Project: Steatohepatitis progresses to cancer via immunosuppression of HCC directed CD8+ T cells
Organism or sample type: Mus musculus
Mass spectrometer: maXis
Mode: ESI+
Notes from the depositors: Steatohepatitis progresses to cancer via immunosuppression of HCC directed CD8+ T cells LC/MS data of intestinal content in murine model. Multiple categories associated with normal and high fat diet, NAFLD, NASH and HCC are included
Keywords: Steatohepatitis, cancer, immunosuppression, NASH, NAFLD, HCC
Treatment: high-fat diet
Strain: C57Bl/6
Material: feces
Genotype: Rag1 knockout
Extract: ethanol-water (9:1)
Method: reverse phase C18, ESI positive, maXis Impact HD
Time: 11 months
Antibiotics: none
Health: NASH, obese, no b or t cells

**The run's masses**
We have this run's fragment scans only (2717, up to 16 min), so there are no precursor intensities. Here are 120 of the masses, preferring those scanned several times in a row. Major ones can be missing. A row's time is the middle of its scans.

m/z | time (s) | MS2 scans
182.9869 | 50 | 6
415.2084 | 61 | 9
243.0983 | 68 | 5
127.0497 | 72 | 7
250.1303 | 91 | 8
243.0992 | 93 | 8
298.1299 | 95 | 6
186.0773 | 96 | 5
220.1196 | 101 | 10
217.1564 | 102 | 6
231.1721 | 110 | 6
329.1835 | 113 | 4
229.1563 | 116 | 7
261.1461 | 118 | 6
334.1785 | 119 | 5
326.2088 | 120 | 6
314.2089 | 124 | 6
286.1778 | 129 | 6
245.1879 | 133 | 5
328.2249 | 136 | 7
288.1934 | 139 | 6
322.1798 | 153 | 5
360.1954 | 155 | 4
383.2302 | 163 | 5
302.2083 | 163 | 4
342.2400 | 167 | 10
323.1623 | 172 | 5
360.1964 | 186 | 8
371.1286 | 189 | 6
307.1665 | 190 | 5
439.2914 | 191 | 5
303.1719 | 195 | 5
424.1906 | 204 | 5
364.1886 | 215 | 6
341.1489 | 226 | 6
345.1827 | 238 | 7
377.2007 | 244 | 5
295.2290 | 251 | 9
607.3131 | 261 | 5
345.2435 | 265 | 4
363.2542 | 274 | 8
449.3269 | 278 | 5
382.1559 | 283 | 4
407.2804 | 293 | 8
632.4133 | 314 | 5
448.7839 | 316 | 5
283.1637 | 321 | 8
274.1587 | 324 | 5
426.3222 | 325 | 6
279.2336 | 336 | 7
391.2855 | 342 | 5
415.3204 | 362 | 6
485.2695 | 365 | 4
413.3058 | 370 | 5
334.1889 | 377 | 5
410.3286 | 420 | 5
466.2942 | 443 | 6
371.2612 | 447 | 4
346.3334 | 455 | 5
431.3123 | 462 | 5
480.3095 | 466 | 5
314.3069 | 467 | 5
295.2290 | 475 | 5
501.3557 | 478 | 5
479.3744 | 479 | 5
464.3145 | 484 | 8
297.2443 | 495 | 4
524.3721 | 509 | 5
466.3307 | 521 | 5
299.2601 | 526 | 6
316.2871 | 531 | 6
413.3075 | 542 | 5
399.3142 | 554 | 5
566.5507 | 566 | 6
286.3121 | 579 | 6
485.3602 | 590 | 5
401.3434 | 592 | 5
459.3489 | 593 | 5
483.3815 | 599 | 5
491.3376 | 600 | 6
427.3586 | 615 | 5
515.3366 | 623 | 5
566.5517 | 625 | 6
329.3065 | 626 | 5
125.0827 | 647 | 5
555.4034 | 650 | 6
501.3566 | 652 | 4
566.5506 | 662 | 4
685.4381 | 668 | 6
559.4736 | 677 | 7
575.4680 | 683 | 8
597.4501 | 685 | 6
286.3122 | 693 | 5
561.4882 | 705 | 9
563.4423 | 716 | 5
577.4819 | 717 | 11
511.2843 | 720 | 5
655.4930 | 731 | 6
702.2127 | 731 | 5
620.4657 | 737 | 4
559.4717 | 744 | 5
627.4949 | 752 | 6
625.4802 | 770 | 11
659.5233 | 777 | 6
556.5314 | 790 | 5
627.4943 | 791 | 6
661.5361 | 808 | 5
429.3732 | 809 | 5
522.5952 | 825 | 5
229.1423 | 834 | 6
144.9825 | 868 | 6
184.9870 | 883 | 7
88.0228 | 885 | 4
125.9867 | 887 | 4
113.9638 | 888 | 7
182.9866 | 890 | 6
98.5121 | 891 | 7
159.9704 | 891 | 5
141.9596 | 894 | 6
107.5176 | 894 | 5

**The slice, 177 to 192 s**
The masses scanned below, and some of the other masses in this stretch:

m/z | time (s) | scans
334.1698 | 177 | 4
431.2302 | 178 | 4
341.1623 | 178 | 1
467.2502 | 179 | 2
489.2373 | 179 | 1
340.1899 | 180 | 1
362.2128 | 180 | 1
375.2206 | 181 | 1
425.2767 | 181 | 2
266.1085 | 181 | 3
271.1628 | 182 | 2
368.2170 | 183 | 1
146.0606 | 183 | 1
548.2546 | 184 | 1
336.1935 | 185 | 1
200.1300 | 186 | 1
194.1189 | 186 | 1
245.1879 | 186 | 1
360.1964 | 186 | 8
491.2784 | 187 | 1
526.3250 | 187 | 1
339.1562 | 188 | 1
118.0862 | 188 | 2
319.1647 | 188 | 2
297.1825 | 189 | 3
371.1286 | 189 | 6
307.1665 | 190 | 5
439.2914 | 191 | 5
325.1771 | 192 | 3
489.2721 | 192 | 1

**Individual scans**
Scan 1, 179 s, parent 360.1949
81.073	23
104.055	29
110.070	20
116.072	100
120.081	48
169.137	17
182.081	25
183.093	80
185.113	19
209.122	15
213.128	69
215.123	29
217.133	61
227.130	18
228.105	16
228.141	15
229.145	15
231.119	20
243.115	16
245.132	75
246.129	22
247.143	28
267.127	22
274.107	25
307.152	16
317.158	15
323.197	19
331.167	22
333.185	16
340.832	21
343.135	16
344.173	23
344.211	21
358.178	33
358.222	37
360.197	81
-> Likely formula C16H29N3O4S ([M+H]+, ion C16H30N3O4S+). A better scan would help confirm this. Confidence 0.89.
Assigned peaks:
  110.070 C5H8N3+
  116.072 C5H10NO2+
  120.081 C8H10N+
  182.081 C9H12NO3+ loss of C7H18N2OS
  185.113 C9H17N2S+ loss of C7H13NO4
  209.122 C9H21O3S+ loss of C7H9N3O
  213.128 C15H17O+
  215.123 C10H19N2OS+ loss of C6H11NO3
  217.133 C13H17N2O+
  227.130 C12H19O4+ loss of C4H11N3S
  228.105 C11H18NO2S+ loss of C5H12N2O2
  228.141 C12H22NOS+ loss of C4H8N2O3
  229.145 C12H21O4+ loss of C4H9N3S
  231.119 C15H19S+
  243.115 C11H19N2O2S+ loss of C5H11NO2
  245.132 C11H21N2O2S+ loss of C5H9NO2
  247.143 C14H19N2O2+
  331.167 C15H27N2O4S+ loss of CH3N
  333.185 C15H29N2O4S+ loss of HCN
  360.197 precursor

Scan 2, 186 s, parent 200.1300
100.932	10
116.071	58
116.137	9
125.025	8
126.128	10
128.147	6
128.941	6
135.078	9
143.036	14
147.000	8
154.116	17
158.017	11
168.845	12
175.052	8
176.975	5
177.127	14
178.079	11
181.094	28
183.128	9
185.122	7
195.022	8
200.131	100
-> Losses from the precursor: C2H2O3 to 126.128. By mass alone: 126.128 C8H16N+, 116.071 C5H10NO2+. No confident formula. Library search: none.

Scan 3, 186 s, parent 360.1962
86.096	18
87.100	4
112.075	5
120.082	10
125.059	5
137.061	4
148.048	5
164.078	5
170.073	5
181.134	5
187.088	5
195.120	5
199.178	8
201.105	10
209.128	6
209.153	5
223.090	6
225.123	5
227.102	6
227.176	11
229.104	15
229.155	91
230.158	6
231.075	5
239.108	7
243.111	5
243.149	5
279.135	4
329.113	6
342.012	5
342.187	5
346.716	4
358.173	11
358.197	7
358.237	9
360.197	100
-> Tentative composition C16H30N3O4S+. A better scan would help confirm this. Confidence 0.72.
Assigned peaks:
  86.096 C5H12N+
  112.075 C6H10NO+
  120.082 C8H10N+
  125.059 C7H9O2+
  137.061 C8H9O2+
  181.134 C10H17N2O+ loss of C6H13NO3S
  195.120 C12H19S+ loss of C4H11N3O4
  201.105 C9H17N2OS+ loss of C7H13NO3
  209.128 C11H17N2O2+ loss of C5H13NO2S
  209.153 C13H21O2+ loss of C3H9N3O2S
  225.123 C11H17N2O3+ loss of C5H13NOS
  227.102 C10H15N2O4+ loss of C6H15NS
  227.176 C12H23N2O2+ loss of C4H7NO2S
  229.104 C15H17S+
  229.155 C11H21N2O3+ loss of C5H9NOS
  243.149 C15H19N2O+
  279.135 C11H23N2O4S+ loss of C5H7N
  342.187 C16H28N3O3S+ loss of H2O
  360.197 precursor
Ranked candidates for C16H29N3O4S [M+H]+:
  Met-Pro-Ile, CCC(C)C(NC(=O)C1CCCN1C(=O)C(N)CCSC)C(=O)O: 0.24
  Met-Pro-Leu, CSCCC(N)C(=O)N1CCCC1C(=O)NC(CC(C)C)C(=O)O: 0.05
  other: 0.71

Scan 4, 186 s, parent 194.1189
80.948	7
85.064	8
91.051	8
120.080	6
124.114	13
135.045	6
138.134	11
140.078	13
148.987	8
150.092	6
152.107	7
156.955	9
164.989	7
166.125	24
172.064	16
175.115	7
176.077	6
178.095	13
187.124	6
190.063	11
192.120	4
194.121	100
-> Losses from the precursor: CO to 166.125, C2H2O to 152.107, C3H9N to 135.045. No confident formula. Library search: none.

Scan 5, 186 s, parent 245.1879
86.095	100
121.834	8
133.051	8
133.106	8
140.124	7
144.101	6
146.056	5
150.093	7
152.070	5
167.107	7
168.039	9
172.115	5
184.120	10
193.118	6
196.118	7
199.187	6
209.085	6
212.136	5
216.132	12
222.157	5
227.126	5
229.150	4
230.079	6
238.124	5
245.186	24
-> Likely formula C12H24N2O3 ([M+H]+, ion C12H25N2O3+). Confidence 0.87. Likely class: Carboxylic acids and derivatives. A better scan would help confirm this.
Assigned peaks:
  86.095 C5H12N+ loss of C7H13NO3
  144.101 C7H14NO2+ loss of C5H11NO
  150.093 C9H12NO+
  167.107 C10H15O2+
  245.186 precursor
Ranked candidates for C12H24N2O3 [M+H]+:
  Leucylleucine, CC(C)CC(N)C(=O)NC(CC(C)C)C(=O)O: 0.09
  H-Leu-Ile-OH, CCC(C)C(NC(=O)C(N)CC(C)C)C(=O)O: 0.07
  H-Ile-Leu-OH, CCC(C)C(N)C(=O)NC(CC(C)C)C(=O)O: 0.03
  other: 0.81

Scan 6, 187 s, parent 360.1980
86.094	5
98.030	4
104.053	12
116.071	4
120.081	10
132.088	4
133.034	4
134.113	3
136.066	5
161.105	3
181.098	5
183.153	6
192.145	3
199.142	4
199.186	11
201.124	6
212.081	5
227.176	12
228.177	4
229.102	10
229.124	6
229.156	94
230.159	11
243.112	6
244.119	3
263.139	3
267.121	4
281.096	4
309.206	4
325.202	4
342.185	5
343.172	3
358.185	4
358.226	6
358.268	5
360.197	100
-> Tentative composition C16H30N3O4S+. A better scan would help confirm this. Confidence 0.70.
Assigned peaks:
  104.053 C4H10NS+
  116.071 C5H10NO2+
  120.081 C8H10N+
  181.098 C9H13N2O2+ loss of C7H17NO2S
  201.124 C9H17N2O3+ loss of C7H13NOS
  227.176 C12H23N2O2+ loss of C4H7NO2S
  229.156 C11H21N2O3+ loss of C5H9NOS
  342.185 C16H28N3O3S+ loss of H2O
  360.197 precursor
Ranked candidates for C16H29N3O4S [M+H]+:
  Met-Pro-Ile, CCC(C)C(NC(=O)C1CCCN1C(=O)C(N)CCSC)C(=O)O: 0.24
  Met-Pro-Leu, CSCCC(N)C(=O)N1CCCC1C(=O)NC(CC(C)C)C(=O)O: 0.05
  other: 0.71

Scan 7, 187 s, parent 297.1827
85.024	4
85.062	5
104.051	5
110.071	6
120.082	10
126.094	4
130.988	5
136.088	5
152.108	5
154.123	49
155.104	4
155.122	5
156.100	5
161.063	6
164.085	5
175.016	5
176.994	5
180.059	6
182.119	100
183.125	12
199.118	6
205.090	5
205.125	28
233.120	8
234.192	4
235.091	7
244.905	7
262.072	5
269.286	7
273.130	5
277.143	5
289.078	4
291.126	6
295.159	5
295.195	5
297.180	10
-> Likely formula C15H24N2O4 ([M+H]+, ion C15H25N2O4+). A better scan would help confirm this. Confidence 0.81.
Assigned peaks:
  120.082 C8H10N+ loss of C7H15NO4
  152.108 C9H14NO+ loss of C6H11NO3
  154.123 C9H16NO+ loss of C6H9NO3
  156.100 C8H14NO2+ loss of C7H11NO2
  182.119 C10H16NO2+ loss of C5H9NO2
  233.120 C14H17O3+
  297.180 precursor

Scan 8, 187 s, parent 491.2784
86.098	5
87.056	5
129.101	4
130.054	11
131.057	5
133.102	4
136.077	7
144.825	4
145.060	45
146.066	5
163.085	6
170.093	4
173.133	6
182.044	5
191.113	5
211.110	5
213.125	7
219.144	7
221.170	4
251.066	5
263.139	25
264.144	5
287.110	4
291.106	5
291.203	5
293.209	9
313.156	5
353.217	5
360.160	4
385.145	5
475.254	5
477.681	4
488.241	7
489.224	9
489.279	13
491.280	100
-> By mass alone: 87.056 C3H7N2O+, 86.098 C5H12N+. No confident formula. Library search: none.

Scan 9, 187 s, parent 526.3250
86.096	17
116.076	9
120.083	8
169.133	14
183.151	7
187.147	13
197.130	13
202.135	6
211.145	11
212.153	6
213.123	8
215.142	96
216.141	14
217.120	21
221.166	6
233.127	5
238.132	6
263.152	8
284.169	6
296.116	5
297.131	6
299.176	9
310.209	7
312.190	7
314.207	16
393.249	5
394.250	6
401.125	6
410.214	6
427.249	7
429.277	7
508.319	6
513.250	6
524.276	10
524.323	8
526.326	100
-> Likely formula C25H43N5O7 ([M+H]+, ion C25H44N5O7+). Confidence 0.89. Likely class: Polypeptides. A better scan would help confirm this.
Assigned peaks:
  86.096 C5H12N+
  169.133 C9H17N2O+
  187.147 C14H19+
  197.130 C10H17N2O2+
  202.135 C12H16N3+
  211.145 C11H19N2O2+
  213.123 C10H17N2O3+
  215.142 C15H19O+
  221.166 C13H21N2O+
  296.116 C14H18NO6+
  297.131 C15H21O6+
  310.209 C11H28N5O5+
  314.207 C15H28N3O4+
  393.249 C20H33N4O4+ loss of C5H11NO3

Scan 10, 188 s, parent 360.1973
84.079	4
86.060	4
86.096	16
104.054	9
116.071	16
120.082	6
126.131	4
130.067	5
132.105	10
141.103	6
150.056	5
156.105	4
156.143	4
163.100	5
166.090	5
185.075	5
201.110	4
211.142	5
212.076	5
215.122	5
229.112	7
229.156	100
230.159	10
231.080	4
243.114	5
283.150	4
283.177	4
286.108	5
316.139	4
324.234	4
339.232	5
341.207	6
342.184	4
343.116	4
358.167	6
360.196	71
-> Tentative composition C16H30N3O4S+. A better scan would help confirm this. Confidence 0.69.
Assigned peaks:
  84.079 C5H10N+
  86.060 C4H8NO+
  86.096 C5H12N+
  104.054 C4H10NS+
  116.071 C5H10NO2+
  120.082 C8H10N+
  130.067 C6H12NS+
  141.103 C7H13N2O+
  150.056 C8H8NO2+
  166.090 C6H16NO2S+ loss of C10H14N2O2
  185.075 C8H13N2OS+ loss of C8H17NO3
  211.142 C11H19N2O2+ loss of C5H11NO2S
  212.076 C10H14NO2S+ loss of C6H16N2O2
  215.122 C10H19N2OS+ loss of C6H11NO3
  229.156 C11H21N2O3+ loss of C5H9NOS
  231.080 C9H15N2O3S+ loss of C7H15NO
  243.114 C11H19N2O2S+ loss of C5H11NO2
  283.150 C14H23N2O2S+ loss of C2H7NO2
  286.108 C13H20NO4S+ loss of C3H10N2
  360.196 precursor
Ranked candidates for C16H29N3O4S [M+H]+:
  Met-Pro-Ile, CCC(C)C(NC(=O)C1CCCN1C(=O)C(N)CCSC)C(=O)O: 0.24
  Met-Pro-Leu, CSCCC(N)C(=O)N1CCCC1C(=O)NC(CC(C)C)C(=O)O: 0.05
  other: 0.71

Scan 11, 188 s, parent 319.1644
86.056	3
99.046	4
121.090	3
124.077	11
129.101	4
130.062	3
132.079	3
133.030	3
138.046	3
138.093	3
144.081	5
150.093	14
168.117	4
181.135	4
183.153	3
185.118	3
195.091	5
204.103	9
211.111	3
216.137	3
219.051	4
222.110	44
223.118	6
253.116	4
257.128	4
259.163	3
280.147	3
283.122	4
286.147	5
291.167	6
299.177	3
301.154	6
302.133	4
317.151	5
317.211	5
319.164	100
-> Elutes with scan 7, and the two masses fit one molecule, C15H24N2O4, as [M+H]+ there and [M+Na]+ here. Without that clue: Likely formula C17H22N2O4 ([M+H]+, ion C17H23N2O4+). A better scan would help confirm this. Confidence 0.72.
Assigned peaks:
  99.046 C5H7O2+
  124.077 C7H10NO+ loss of C10H13NO3
  129.101 C6H13N2O+ loss of C11H10O3
  132.079 C9H10N+ loss of C8H13NO4
  133.030 C8H5O2+ loss of C9H18N2O2
  138.093 C8H12NO+ loss of C9H11NO3
  144.081 C10H10N+ loss of C7H13NO4
  150.093 C9H12NO+ loss of C8H11NO3
  181.135 C10H17N2O+ loss of C7H6O3
  185.118 C10H17O3+ loss of C7H6N2O
  204.103 C12H14NO2+ loss of C5H9NO2
  211.111 C15H15O+ loss of C2H8N2O3
  216.137 C14H18NO+ loss of C3H5NO3
  222.110 C12H16NO3+ loss of C5H7NO
  253.116 C12H17N2O4+ loss of C5H6
  257.128 C15H17N2O2+ loss of C2H6O2
  301.154 C17H21N2O3+ loss of H2O
  319.164 precursor

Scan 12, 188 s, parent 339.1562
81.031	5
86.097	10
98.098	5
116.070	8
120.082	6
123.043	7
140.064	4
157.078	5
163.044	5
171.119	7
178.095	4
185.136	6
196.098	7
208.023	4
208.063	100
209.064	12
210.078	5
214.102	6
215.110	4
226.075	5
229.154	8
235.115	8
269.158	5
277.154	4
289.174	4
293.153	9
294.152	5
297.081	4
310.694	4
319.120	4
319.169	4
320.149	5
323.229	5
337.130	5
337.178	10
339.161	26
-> Tentative composition C16H23N2O6+. Confidence 0.57.
Assigned peaks:
  86.097 C5H12N+
  98.098 C6H12N+
  116.070 C5H10NO2+
  120.082 C8H10N+
  123.043 C7H7O2+
  196.098 C10H14NO3+ loss of C6H9NO3
  208.023 C9H6NO5+ loss of C7H17NO
  277.154 C15H21N2O3+ loss of CH2O3

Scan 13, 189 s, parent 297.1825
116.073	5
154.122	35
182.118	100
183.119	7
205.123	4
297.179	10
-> Likely formula C15H24N2O4 ([M+H]+, ion C15H25N2O4+). Confidence 0.71.
Assigned peaks:
  154.122 C9H16NO+ loss of C6H9NO3
  182.118 C10H16NO2+ loss of C5H9NO2
  297.179 precursor

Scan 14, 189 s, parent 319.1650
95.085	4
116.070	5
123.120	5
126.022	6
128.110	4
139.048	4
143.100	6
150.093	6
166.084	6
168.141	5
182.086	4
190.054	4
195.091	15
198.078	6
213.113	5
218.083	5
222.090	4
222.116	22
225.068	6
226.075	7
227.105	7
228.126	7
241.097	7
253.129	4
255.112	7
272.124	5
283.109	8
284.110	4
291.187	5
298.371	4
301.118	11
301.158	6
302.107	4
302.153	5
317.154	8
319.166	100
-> Elutes with scan 7, and the two masses fit one molecule, C15H24N2O4, as [M+H]+ there and [M+Na]+ here. From this scan alone: Tentative composition C17H23N2O4+. A better scan would help confirm this.

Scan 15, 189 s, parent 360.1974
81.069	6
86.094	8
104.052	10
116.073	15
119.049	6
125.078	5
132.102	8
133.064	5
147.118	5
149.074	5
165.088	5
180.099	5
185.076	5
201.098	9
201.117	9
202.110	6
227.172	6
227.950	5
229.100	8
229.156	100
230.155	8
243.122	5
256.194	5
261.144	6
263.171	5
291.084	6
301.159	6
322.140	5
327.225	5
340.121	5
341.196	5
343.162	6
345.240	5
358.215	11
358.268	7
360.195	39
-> Tentative composition C16H30N3O4S+. A better scan would help confirm this. Confidence 0.67.
Assigned peaks:
  81.069 C6H9+
  104.052 C4H10NS+
  119.049 C8H7O+
  132.102 C6H14NO2+
  133.064 C9H9O+
  149.074 C5H13N2OS+
  165.088 C5H13N2O4+ loss of C11H17NS
  180.099 C5H14N3O4+ loss of C11H16S
  229.100 C10H17N2O2S+ loss of C6H13NO2
  229.156 C11H21N2O3+ loss of C5H9NOS
  261.144 C15H21N2S+
  301.159 C14H25N2O3S+ loss of C2H5NO
  360.195 precursor
Ranked candidates for C16H29N3O4S [M+H]+:
  Met-Pro-Ile, CCC(C)C(NC(=O)C1CCCN1C(=O)C(N)CCSC)C(=O)O: 0.24
  Met-Pro-Leu, CSCCC(N)C(=O)N1CCCC1C(=O)NC(CC(C)C)C(=O)O: 0.05
  other: 0.71

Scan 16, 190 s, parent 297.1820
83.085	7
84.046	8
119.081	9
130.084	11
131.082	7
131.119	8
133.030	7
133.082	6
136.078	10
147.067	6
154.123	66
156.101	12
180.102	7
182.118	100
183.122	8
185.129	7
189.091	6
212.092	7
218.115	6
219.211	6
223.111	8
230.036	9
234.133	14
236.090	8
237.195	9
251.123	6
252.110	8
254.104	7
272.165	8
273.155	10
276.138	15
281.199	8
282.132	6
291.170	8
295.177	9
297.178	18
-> Likely formula C15H24N2O4 ([M+H]+, ion C15H25N2O4+). A better scan would help confirm this. Confidence 0.81.
Assigned peaks:
  83.085 C6H11+
  84.046 C4H6NO+
  119.081 C4H11N2O2+ loss of C11H14O2
  131.082 C5H11N2O2+ loss of C10H14O2
  131.119 C6H15N2O+ loss of C9H10O3
  133.030 C8H5O2+
  147.067 C6H11O4+ loss of C9H14N2
  154.123 C9H16NO+ loss of C6H9NO3
  156.101 C8H14NO2+ loss of C7H11NO2
  180.102 C10H14NO2+ loss of C5H11NO2
  182.118 C10H16NO2+ loss of C5H9NO2
  185.129 C9H17N2O2+ loss of C6H8O2
  189.091 C12H13O2+
  212.092 C10H14NO4+ loss of C5H11N
  297.178 precursor

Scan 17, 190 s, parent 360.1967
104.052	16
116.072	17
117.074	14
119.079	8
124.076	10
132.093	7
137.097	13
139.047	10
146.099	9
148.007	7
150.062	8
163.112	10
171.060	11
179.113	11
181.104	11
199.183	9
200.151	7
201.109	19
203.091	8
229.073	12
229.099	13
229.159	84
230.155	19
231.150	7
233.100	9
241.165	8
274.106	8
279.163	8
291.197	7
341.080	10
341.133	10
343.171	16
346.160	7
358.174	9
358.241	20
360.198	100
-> Likely formula C16H29N3O4S ([M+H]+, ion C16H30N3O4S+). A better scan would help confirm this. Confidence 0.76.
Assigned peaks:
  104.052 C4H10NS+
  116.072 C5H10NO2+
  117.074 C6H13S+
  124.076 C7H10NO+
  137.097 C9H13O+
  146.099 C7H16NS+
  148.007 C4H6NO3S+
  163.112 C11H15O+ loss of C5H15N3O3S
  171.060 C7H11N2OS+ loss of C9H19NO3
  181.104 C11H17S+ loss of C5H13N3O4
  229.099 C10H17N2O2S+ loss of C6H13NO2
  233.100 C14H17OS+
  279.163 C13H27O4S+ loss of C3H3N3
  343.171 C16H27N2O4S+ loss of NH3
  360.198 precursor
Ranked candidates for C16H29N3O4S [M+H]+:
  Met-Pro-Ile, CCC(C)C(NC(=O)C1CCCN1C(=O)C(N)CCSC)C(=O)O: 0.16
  Met-Pro-Leu, CSCCC(N)C(=O)N1CCCC1C(=O)NC(CC(C)C)C(=O)O: 0.12
  other: 0.72

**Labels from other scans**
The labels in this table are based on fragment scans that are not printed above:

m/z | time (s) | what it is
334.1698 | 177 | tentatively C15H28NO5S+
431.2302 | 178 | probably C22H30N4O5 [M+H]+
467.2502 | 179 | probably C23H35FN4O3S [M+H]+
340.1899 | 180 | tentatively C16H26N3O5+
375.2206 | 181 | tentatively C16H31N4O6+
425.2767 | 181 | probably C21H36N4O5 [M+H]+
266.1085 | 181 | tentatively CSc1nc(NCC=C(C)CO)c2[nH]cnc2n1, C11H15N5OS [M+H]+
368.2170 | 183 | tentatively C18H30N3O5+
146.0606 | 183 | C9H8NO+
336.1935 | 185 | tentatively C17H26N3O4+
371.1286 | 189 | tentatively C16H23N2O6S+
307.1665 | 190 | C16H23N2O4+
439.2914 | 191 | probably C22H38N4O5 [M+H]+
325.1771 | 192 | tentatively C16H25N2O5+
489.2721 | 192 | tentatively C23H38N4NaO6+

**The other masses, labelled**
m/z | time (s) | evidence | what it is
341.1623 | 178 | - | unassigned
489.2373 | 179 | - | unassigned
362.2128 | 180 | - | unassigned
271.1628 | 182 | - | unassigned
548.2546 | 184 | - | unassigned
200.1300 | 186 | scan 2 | unassigned
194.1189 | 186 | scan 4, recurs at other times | unassigned (perhaps background, or a peak's tail)
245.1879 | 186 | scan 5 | probably C12H24N2O3 [M+H]+
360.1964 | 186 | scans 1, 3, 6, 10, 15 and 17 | probably C16H29N3O4S [M+H]+
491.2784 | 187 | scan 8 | unassigned
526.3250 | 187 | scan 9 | probably C25H43N5O7 [M+H]+
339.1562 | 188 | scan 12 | tentatively C16H23N2O6+
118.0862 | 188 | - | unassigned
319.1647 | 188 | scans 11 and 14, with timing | probably C17H22N2O4 [M+H]+, though it may just be [M+Na]+ of the molecule that gives 297.1825 (C15H24N2O4)
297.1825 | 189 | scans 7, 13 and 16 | probably C15H24N2O4 [M+H]+